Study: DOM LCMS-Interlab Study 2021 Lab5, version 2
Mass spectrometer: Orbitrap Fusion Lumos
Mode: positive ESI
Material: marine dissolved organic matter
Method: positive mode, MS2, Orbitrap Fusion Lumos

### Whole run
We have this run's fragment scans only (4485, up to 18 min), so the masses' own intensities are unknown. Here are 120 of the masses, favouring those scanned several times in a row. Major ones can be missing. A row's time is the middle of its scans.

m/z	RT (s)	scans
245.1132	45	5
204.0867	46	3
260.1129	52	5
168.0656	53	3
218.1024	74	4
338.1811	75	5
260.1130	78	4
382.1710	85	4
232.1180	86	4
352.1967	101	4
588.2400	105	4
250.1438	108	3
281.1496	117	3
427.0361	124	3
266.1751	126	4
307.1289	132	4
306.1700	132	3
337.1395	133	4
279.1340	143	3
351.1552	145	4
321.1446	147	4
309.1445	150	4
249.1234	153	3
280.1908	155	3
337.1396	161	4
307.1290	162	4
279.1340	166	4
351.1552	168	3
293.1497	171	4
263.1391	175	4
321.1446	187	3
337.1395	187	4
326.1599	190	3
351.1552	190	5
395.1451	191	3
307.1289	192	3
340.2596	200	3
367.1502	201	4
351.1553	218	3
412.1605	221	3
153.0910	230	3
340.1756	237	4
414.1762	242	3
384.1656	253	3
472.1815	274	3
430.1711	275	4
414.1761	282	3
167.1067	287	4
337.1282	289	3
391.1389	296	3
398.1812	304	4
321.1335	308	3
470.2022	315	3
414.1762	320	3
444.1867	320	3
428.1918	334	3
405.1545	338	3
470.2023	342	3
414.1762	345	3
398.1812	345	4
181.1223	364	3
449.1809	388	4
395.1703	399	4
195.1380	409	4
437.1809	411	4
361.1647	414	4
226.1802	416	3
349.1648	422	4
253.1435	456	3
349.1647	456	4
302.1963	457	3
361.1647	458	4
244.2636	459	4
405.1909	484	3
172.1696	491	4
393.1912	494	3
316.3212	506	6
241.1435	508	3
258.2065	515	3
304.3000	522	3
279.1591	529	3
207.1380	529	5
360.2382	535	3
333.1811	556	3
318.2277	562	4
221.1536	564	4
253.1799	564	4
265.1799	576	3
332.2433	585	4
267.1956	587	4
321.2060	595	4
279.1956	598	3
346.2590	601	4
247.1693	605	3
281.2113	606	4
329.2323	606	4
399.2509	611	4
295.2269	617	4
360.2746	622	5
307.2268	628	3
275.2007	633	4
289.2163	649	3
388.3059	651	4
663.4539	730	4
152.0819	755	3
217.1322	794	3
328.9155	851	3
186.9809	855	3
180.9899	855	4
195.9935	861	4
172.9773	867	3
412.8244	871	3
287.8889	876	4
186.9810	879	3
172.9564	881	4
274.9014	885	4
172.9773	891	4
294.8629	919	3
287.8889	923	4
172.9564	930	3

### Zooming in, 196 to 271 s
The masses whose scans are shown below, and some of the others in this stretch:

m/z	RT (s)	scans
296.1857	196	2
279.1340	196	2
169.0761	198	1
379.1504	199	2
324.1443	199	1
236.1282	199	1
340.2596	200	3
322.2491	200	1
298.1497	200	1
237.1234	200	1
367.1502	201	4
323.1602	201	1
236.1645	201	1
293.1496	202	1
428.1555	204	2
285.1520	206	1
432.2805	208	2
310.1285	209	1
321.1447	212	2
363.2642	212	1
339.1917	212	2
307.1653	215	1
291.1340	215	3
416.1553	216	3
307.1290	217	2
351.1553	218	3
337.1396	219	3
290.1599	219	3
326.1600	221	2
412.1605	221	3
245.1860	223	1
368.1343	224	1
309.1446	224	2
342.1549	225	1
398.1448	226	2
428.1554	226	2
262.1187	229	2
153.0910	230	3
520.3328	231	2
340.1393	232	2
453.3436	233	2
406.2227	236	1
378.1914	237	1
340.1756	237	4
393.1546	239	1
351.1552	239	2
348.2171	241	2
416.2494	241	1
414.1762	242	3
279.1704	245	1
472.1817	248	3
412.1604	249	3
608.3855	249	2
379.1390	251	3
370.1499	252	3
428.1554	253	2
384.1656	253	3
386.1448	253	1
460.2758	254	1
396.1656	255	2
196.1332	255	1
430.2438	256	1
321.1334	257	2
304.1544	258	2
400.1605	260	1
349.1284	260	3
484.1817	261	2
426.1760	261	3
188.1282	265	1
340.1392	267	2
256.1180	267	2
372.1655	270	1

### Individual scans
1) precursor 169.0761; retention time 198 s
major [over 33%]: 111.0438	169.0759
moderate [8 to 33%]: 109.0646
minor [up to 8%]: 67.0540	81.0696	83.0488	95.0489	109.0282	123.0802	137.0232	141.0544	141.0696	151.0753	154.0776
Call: By mass alone: 141.0696 C11H9+, 81.0696 C6H9+, 67.0540 C5H7+. No confident formula. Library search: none.

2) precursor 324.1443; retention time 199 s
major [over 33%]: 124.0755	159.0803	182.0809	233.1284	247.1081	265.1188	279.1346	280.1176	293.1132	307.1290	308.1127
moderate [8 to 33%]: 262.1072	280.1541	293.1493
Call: Best ion formula, uncertain: C16H22NO6+. Another ion of the same compound would help confirm this. (p = 0.69).
Peak formulas, by exact mass:
  308.1127 C15H18NO6+ (CH4 lost)
  280.1541 C15H22NO4+ (CO2 lost)
  280.1176 C14H18NO5+ (C2H4O lost)
  262.1072 C14H16NO4+ (C2H6O2 lost)
  182.0809 C9H12NO3+ (C7H10O3 lost)
  159.0803 C11H11O+ (C5H11NO5 lost)
  124.0755 C7H10NO+

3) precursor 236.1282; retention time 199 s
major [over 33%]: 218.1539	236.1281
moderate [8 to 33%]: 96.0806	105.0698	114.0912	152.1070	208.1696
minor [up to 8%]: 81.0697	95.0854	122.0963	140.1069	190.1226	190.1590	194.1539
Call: Composition C13H18NO3+; not identified further.

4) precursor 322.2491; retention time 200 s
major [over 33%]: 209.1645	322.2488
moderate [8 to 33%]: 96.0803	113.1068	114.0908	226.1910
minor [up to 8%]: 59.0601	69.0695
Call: Best ion formula, uncertain: C18H32N3O2+. (p = 0.83).
Peak formulas, by exact mass:
  322.2488 C18H32N3O2+ precursor
  226.1910 C12H24N3O+ (C6H8O lost)
  209.1645 C12H21N2O+ (C6H11NO lost)
  114.0908 C6H12NO+
  113.1068 C6H13N2+
  96.0803 C6H10N+
  69.0695 C5H9+

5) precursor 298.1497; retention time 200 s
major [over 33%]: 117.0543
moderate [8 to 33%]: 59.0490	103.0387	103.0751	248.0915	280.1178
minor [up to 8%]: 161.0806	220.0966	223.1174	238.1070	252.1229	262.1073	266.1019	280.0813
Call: Tentatively COC(=O)COCCOCCOCCOCC(=O)O (C11H20O8, [M+NH4]+). (p = 0.51). Class: Carboxylic acids and derivatives.
Possible structures for C11H20O8 [M+NH4]+ (probability):
  COC(=O)COCCOCCOCCOCC(=O)O, p=0.51
  something else, p=0.49
Peak formulas, by exact mass:
  223.1174 C9H19O6+ (C2H5NO2 lost)
  161.0806 C7H13O4+ (C4H11NO4 lost)
  117.0543 C5H9O3+ (C6H15NO5 lost)
  103.0751 C5H11O2+ (C6H13NO6 lost)
  103.0387 C4H7O3+ (C7H17NO5 lost)
  59.0490 C3H7O+

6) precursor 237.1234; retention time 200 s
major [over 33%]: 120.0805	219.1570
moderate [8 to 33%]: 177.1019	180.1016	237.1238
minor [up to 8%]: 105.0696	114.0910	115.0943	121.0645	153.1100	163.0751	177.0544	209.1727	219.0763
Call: [M+H]+ of C12H16N2O3; a weak lead is methyl (2S)-2-[(2-aminoacetyl)amino]-3-phenylpropanoate, COC(=O)C(Cc1ccccc1)NC(=O)CN or something close to it. (p = 0.52). Class: Carboxylic acids and derivatives.
Peak formulas, by exact mass:
  237.1238 C12H17N2O3+ precursor
  180.1016 C10H14NO2+ (C2H3NO lost)
  177.1019 C10H13N2O+ (C2H4O2 lost)
  177.0544 C10H9O3+ (C2H8N2 lost)
  163.0751 C10H11O2+ (C2H6N2O lost)
  121.0645 C8H9O+ (C4H8N2O2 lost)
  120.0805 C8H10N+ (C4H7NO3 lost)
  114.0910 C6H12NO+ (C6H5NO2 lost)
  105.0696 C8H9+ (C4H8N2O3 lost)

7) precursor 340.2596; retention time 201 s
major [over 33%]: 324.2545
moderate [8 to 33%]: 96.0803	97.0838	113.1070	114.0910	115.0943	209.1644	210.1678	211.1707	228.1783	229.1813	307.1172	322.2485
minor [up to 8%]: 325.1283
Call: Composition C18H34N3O3+; not identified further. This scan alone may not settle the call. Much of the strong signal is not assigned to this ion.

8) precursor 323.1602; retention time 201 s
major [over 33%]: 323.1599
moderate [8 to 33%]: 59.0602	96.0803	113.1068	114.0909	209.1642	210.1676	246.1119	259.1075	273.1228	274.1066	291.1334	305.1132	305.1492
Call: Composition C16H23N2O5+; not identified further. This scan alone may not settle the call. (p = 0.96).
Peak formulas, by exact mass:
  323.1599 C16H23N2O5+ precursor
  305.1492 C16H21N2O4+ (H2O lost)
  291.1334 C15H19N2O4+ (CH4O lost)
  274.1066 C15H16NO4+
  273.1228 C15H17N2O3+
  259.1075 C14H15N2O3+
  246.1119 C14H16NO3+ (C2H7NO2 lost)
  209.1642 C12H21N2O+ (C4H2O4 lost)
  114.0909 C6H12NO+
  113.1068 C6H13N2+
  96.0803 C6H10N+
  59.0602 C2H7N2+

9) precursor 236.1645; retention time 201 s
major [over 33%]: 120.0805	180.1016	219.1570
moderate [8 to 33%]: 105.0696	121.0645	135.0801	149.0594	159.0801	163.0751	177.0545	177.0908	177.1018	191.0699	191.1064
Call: C14H22NO2+; most likely C14H21NO2 as [M+H]+. No structure assigned. (p = 0.71).
Peak formulas, by exact mass:
  191.1064 C12H15O2+ (C2H7N lost)
  180.1016 C10H14NO2+ (C4H8 lost)
  177.0908 C11H13O2+ (C3H9N lost)
  163.0751 C10H11O2+ (C4H11N lost)
  159.0801 C11H11O+
  149.0594 C9H9O2+ (C5H13N lost)
  135.0801 C9H11O+ (C5H11NO lost)
  121.0645 C8H9O+ (C6H13NO lost)
  120.0805 C8H10N+ (C6H12O2 lost)
  105.0696 C8H9+ (C6H13NO2 lost)

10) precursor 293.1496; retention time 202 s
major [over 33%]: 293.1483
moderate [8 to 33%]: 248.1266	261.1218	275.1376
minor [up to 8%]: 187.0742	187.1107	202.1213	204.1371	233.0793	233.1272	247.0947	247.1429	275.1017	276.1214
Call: C15H21N2O4+; most likely C15H20N2O4 as [M+H]+. No structure assigned. (p = 0.81).
Possible structures for C15H20N2O4 [M+H]+ (probability):
  Bripiodionen, CC(C)C1OC(=C2C(=O)C(CC(N)=O)N=C2O)C=CC1C, p=0.18
  Epiderstatin, CC1CC(C)C(O)=NC1=CC(=O)CC1CC(=O)N=C(O)C1, p=0.12
  something else, p=0.70
Peak formulas, by exact mass:
  293.1483 C15H21N2O4+ precursor
  275.1376 C15H19N2O3+ (H2O lost)
  247.1429 C14H19N2O2+ (CH2O2 lost)
  233.1272 C13H17N2O2+ (C2H4O2 lost)
  204.1371 C13H18NO+ (C2H3NO3 lost)
  187.1107 C13H15O+ (C2H6N2O3 lost)
  187.0742 C12H11O2+ (C3H10N2O2 lost)

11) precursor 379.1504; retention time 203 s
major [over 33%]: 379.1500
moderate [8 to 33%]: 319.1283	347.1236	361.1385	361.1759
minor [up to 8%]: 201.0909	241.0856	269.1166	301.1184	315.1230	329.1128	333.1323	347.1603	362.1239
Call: Best ion formula, uncertain: C18H23N2O7+. (p = 0.84).
Peak formulas, by exact mass:
  379.1500 C18H23N2O7+ precursor
  362.1239 C18H20NO7+ (NH3 lost)
  361.1385 C18H21N2O6+ (H2O lost)
  347.1236 C17H19N2O6+ (CH4O lost)
  329.1128 C17H17N2O5+
  319.1283 C16H19N2O5+ (C2H4O2 lost)
  301.1184 C16H17N2O4+ (C2H6O3 lost)
  269.1166 C17H17O3+ (CH6N2O4 lost)
  241.0856 C15H13O3+ (C3H10N2O4 lost)
  201.0909 C13H13O2+ (C5H10N2O5 lost)

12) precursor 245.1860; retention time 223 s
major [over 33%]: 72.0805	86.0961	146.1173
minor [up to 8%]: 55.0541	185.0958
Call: C12H25N2O3+; most likely C12H24N2O3 as [M+H]+. No structure assigned. (p = 1.00). Class: Carboxylic acids and derivatives.
Possible structures for C12H24N2O3 [M+H]+ (probability):
  COC(=O)C(CC(C)C)NC(=O)C(N)C(C)C, p=0.19
  something else, p=0.81
Peak formulas, by exact mass:
  146.1173 C7H16NO2+ (C5H9NO lost)
  86.0961 C5H12N+ (C7H13NO3 lost)
  72.0805 C4H10N+ (C8H15NO3 lost)
  55.0541 C4H7+ (C8H18N2O3 lost)

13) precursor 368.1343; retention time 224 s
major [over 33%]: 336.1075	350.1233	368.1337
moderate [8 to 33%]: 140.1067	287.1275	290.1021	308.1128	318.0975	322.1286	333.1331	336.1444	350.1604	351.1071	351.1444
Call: Best ion formula, uncertain: C17H22NO8+. (p = 0.82).
Peak formulas, by exact mass:
  368.1337 C17H22NO8+ precursor
  351.1071 C17H19O8+ (NH3 lost)
  350.1233 C17H20NO7+ (H2O lost)
  336.1075 C16H18NO7+ (CH4O lost)
  322.1286 C16H20NO6+ (CH2O2 lost)
  318.0975 C16H16NO6+
  308.1128 C15H18NO6+ (C2H4O2 lost)
  290.1021 C15H16NO5+ (C2H6O3 lost)
  140.1067 C8H14NO+

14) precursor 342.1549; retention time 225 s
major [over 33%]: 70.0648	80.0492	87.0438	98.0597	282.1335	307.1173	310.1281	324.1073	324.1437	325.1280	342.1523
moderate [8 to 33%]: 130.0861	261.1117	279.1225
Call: Composition C16H24NO7+; not identified further. (p = 1.00).
Peak formulas, by exact mass:
  342.1523 C16H24NO7+ precursor
  325.1280 C16H21O7+ (NH3 lost)
  324.1437 C16H22NO6+ (H2O lost)
  310.1281 C15H20NO6+ (CH4O lost)
  307.1173 C16H19O6+ (H2O + NH3 lost)
  282.1335 C14H20NO5+ (C2H4O2 lost)
  279.1225 C15H19O5+ (CH5NO2 lost)
  261.1117 C15H17O4+
  87.0438 C4H7O2+

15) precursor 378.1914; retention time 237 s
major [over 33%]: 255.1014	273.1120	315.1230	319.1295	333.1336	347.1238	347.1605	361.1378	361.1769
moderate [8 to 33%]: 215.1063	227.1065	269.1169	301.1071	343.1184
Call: Best ion formula, uncertain: C20H28NO6+. (p = 0.89).
Peak formulas, by exact mass:
  333.1336 C18H21O6+ (C2H7N lost)
  315.1230 C18H19O5+
  301.1071 C17H17O5+
  273.1120 C16H17O4+ (C4H11NO2 lost)
  269.1169 C17H17O3+
  227.1065 C15H15O2+ (C5H13NO4 lost)
  215.1063 C14H15O2+ (C6H13NO4 lost)

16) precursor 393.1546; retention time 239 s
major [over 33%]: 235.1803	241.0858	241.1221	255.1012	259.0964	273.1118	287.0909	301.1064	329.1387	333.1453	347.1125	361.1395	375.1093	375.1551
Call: Best ion formula, uncertain: C20H25O8+. (p = 0.58).
Peak formulas, by exact mass:
  347.1125 C18H19O7+ (C2H6O lost)
  329.1387 C19H21O5+ (CH2O2 + H2O lost)
  301.1064 C17H17O5+ (C3H8O3 lost)
  287.0909 C16H15O5+ (C4H10O3 lost)
  273.1118 C16H17O4+ (C4H8O4 lost)
  259.0964 C15H15O4+ (C5H10O4 lost)
  255.1012 C16H15O3+ (C4H10O5 lost)
  241.1221 C16H17O2+ (C4H8O6 lost)
  241.0858 C15H13O3+ (C5H12O5 lost)

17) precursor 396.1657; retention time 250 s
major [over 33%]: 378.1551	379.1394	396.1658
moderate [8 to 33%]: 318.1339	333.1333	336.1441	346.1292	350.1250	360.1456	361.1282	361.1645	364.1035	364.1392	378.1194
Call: Composition C19H26NO8+; not identified further. (p = 0.97).
Peak formulas, by exact mass:
  396.1658 C19H26NO8+ precursor
  378.1551 C19H24NO7+ (H2O lost)
  364.1392 C18H22NO7+ (CH4O lost)
  361.1282 C19H21O7+ (H2O + NH3 lost)
  336.1441 C17H22NO6+ (C2H4O2 lost)
  333.1333 C18H21O6+ (CH5NO2 lost)
  318.1339 C17H20NO5+ (C2H6O3 lost)

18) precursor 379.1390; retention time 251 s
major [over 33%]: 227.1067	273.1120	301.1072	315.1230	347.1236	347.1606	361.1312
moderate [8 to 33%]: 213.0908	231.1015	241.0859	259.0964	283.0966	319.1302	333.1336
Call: C19H23O8+; most likely C19H22O8 as [M+H]+. No structure assigned. (p = 0.86).
Peak formulas, by exact mass:
  333.1336 C18H21O6+ (CH2O2 lost)
  315.1230 C18H19O5+ (CH2O2 + H2O lost)
  301.1072 C17H17O5+ (C2H6O3 lost)
  283.0966 C17H15O4+
  273.1120 C16H17O4+ (C3H6O4 lost)
  259.0964 C15H15O4+ (C4H8O4 lost)
  241.0859 C15H13O3+ (C4H10O5 lost)
  231.1015 C14H15O3+ (C5H8O5 lost)
  227.1067 C15H15O2+ (C4H8O6 lost)
  213.0908 C14H13O2+ (C5H10O6 lost)

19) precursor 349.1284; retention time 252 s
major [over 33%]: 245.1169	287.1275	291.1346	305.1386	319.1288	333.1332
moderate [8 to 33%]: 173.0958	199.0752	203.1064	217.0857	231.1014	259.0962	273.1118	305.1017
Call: C18H21O7+; most likely C18H20O7 as [M+H]+. No structure assigned. This scan alone may not settle the call. (p = 0.88).
Peak formulas, by exact mass:
  305.1386 C17H21O5+ (CO2 lost)
  305.1017 C16H17O6+ (C2H4O lost)
  287.1275 C17H19O4+ (CH2O3 lost)
  273.1118 C16H17O4+ (C2H4O3 lost)
  259.0962 C15H15O4+ (C3H6O3 lost)
  245.1169 C15H17O3+ (C3H4O4 lost)
  231.1014 C14H15O3+ (C4H6O4 lost)
  217.0857 C13H13O3+ (C5H8O4 lost)
  203.1064 C13H15O2+ (C5H6O5 lost)
  199.0752 C13H11O2+ (C5H10O5 lost)
  173.0958 C12H13O+ (C6H8O6 lost)

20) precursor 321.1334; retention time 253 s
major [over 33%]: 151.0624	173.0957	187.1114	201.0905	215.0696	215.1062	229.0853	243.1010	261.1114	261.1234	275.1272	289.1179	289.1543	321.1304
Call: C17H21O6+; most likely C17H20O6 as [M+H]+. No structure assigned. (p = 0.93).
Peak formulas, by exact mass:
  321.1304 C17H21O6+ precursor
  275.1272 C16H19O4+ (CH2O2 lost)
  261.1114 C15H17O4+ (C2H4O2 lost)
  243.1010 C15H15O3+ (C2H6O3 lost)
  229.0853 C14H13O3+ (C3H8O3 lost)
  215.1062 C14H15O2+ (C3H6O4 lost)
  215.0696 C13H11O3+ (C4H10O3 lost)
  201.0905 C13H13O2+ (C4H8O4 lost)
  187.1114 C13H15O+ (C4H6O5 lost)
  173.0957 C12H13O+ (C5H8O5 lost)

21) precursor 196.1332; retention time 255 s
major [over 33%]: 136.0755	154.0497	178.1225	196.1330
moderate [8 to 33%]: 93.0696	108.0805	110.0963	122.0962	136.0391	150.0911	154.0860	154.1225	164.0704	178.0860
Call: Composition C11H18NO2+; not identified further. (p = 0.99).
Peak formulas, by exact mass:
  196.1330 C11H18NO2+ precursor
  178.1225 C11H16NO+ (H2O lost)
  154.1225 C9H16NO+ (C2H2O lost)
  154.0860 C8H12NO2+ (C3H6 lost)
  150.0911 C9H12NO+ (C2H6O lost)
  136.0755 C8H10NO+ (C3H8O lost)
  122.0962 C8H12N+ (C3H6O2 lost)
  110.0963 C7H12N+ (C4H6O2 lost)
  108.0805 C7H10N+ (C4H8O2 lost)
  93.0696 C7H9+ (C4H9NO2 lost)

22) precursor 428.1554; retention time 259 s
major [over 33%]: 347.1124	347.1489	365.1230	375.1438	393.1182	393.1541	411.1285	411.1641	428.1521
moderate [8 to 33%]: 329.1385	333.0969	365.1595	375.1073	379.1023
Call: Composition C19H26NO10+; not identified further. (p = 0.99).
Peak formulas, by exact mass:
  428.1521 C19H26NO10+ precursor
  411.1285 C19H23O10+ (NH3 lost)
  393.1182 C19H21O9+ (H2O + NH3 lost)
  379.1023 C18H19O9+
  375.1073 C19H19O8+ (2 H2O + NH3 lost)
  365.1230 C18H21O8+ (CH5NO2 lost)
  347.1124 C18H19O7+
  333.0969 C17H17O7+

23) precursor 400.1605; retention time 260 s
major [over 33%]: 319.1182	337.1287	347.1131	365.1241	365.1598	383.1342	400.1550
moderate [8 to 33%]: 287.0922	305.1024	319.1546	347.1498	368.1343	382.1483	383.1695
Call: Neutral losses: NH3 to 383.1342, H2O to 382.1483, CH4O to 368.1343. Tentative formulas, best first: C19H30NO4S2+, score 0.09. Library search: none.

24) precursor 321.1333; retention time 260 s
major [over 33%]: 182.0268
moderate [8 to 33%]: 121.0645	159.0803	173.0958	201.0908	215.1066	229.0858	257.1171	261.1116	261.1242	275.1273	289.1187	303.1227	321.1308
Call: C17H21O6+; most likely C17H20O6 as [M+H]+. No structure assigned. (p = 0.83).
Peak formulas, by exact mass:
  321.1308 C17H21O6+ precursor
  303.1227 C17H19O5+ (H2O lost)
  275.1273 C16H19O4+ (CH2O2 lost)
  261.1116 C15H17O4+ (C2H4O2 lost)
  257.1171 C16H17O3+ (CH2O2 + H2O lost)
  229.0858 C14H13O3+ (C3H8O3 lost)
  215.1066 C14H15O2+ (C3H6O4 lost)
  201.0908 C13H13O2+ (C4H8O4 lost)
  173.0958 C12H13O+ (C5H8O5 lost)
  159.0803 C11H11O+ (C6H10O5 lost)
  121.0645 C8H9O+

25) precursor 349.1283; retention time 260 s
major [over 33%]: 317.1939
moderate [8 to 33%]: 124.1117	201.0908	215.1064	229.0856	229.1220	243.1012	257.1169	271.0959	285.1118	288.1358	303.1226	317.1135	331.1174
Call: Composition C18H21O7+; not identified further. This scan alone may not settle the call.

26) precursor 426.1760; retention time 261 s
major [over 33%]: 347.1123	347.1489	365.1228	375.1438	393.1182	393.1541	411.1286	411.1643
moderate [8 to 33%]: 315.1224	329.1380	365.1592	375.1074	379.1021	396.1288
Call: Best ion formula, uncertain: C20H28NO9+. (p = 0.58).
Peak formulas, by exact mass:
  396.1288 C18H22NO9+ (C2H6 lost)
  365.1592 C19H25O7+ (CH3NO2 lost)
  365.1228 C18H21O8+ (C2H7NO lost)
  347.1489 C19H23O6+ (CH5NO3 lost)
  347.1123 C18H19O7+
  329.1380 C19H21O5+
  315.1224 C18H19O5+

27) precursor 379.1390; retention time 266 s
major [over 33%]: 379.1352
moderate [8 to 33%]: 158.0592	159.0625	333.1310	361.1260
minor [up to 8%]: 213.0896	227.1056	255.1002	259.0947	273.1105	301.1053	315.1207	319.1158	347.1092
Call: No confident formula. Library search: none.

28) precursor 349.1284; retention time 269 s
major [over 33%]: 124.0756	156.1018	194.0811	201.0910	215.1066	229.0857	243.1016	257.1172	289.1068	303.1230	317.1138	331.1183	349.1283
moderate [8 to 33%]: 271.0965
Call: C18H21O7+; most likely C18H20O7 as [M+H]+. No structure assigned. (p = 0.96).
Peak formulas, by exact mass:
  349.1283 C18H21O7+ precursor
  303.1230 C17H19O5+ (CH2O2 lost)
  289.1068 C16H17O5+ (C2H4O2 lost)
  271.0965 C16H15O4+ (C2H6O3 lost)
  257.1172 C16H17O3+ (C2H4O4 lost)
  243.1016 C15H15O3+ (C3H6O4 lost)
  229.0857 C14H13O3+ (C4H8O4 lost)
  215.1066 C14H15O2+ (C4H6O5 lost)
  201.0910 C13H13O2+ (C5H8O5 lost)

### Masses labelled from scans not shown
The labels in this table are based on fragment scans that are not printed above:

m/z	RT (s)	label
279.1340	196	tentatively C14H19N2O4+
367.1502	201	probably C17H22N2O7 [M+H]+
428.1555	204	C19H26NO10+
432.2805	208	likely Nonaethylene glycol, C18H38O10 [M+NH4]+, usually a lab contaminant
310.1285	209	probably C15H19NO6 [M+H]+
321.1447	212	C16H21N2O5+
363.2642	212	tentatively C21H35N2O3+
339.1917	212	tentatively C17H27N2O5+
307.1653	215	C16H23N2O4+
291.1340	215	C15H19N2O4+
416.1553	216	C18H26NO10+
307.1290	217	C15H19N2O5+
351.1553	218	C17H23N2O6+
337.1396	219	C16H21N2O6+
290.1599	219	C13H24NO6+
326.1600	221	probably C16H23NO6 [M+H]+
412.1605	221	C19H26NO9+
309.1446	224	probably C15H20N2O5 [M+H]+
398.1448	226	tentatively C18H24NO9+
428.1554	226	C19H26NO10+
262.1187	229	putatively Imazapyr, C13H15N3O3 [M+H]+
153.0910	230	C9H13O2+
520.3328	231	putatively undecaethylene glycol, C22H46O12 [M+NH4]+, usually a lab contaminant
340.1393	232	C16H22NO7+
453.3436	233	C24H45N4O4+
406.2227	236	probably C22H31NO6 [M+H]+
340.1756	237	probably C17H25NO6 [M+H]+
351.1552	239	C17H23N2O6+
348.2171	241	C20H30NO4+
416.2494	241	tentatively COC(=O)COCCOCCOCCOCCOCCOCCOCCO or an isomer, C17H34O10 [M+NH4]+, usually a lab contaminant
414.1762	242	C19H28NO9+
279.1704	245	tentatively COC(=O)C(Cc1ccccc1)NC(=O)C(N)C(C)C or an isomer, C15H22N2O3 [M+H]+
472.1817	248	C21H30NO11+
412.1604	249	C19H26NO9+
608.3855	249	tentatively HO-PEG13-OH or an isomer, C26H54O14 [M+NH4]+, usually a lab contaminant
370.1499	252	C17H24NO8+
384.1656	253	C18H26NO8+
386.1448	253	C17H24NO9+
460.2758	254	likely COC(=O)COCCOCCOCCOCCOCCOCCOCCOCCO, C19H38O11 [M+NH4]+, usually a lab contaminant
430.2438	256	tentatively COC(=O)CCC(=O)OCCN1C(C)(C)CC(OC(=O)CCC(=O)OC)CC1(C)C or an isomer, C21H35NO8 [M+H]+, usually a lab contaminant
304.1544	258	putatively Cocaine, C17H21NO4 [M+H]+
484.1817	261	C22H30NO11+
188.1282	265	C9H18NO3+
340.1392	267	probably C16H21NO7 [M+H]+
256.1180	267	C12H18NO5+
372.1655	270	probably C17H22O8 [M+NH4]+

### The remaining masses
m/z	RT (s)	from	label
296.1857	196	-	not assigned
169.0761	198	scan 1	not assigned
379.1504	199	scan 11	tentatively C18H23N2O7+
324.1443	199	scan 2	tentatively C16H22NO6+
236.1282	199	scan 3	probably C13H18NO3+
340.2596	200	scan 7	probably C18H34N3O3+ (the spectrum may be mixed)
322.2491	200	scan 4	tentatively C18H32N3O2+
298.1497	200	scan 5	tentatively COC(=O)COCCOCCOCCOCC(=O)O, C11H20O8 [M+NH4]+, usually a lab contaminant
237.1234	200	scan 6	tentatively methyl (2S)-2-[(2-aminoacetyl)amino]-3-phenylpropanoate or an isomer, C12H16N2O3 [M+H]+
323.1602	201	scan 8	probably C16H23N2O5+
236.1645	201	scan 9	probably C14H21NO2 [M+H]+
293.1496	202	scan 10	probably C15H20N2O4 [M+H]+
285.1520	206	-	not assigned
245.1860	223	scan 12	probably C12H24N2O3 [M+H]+
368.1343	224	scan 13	tentatively C17H22NO8+
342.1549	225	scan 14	C16H24NO7+
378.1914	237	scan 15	tentatively C20H28NO6+
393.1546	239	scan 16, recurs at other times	tentatively C20H25O8+ (perhaps background, or a peak's tail)
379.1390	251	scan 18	probably C19H22O8 [M+H]+
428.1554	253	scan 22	C19H26NO10+
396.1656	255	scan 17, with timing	probably [M+NH4]+ of the molecule that gives 379.1390 (C19H22O8)
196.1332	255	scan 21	C11H18NO2+
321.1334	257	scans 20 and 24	probably C17H20O6 [M+H]+
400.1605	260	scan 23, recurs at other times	not assigned (perhaps background, or a peak's tail)
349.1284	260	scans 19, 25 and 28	probably C18H20O7 [M+H]+
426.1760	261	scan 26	tentatively C20H28NO9+

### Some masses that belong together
- At 251 s, 2 masses probably come from one molecule, C19H22O8: 379.1390 [M+H]+ and 396.1656 [M+NH4]+.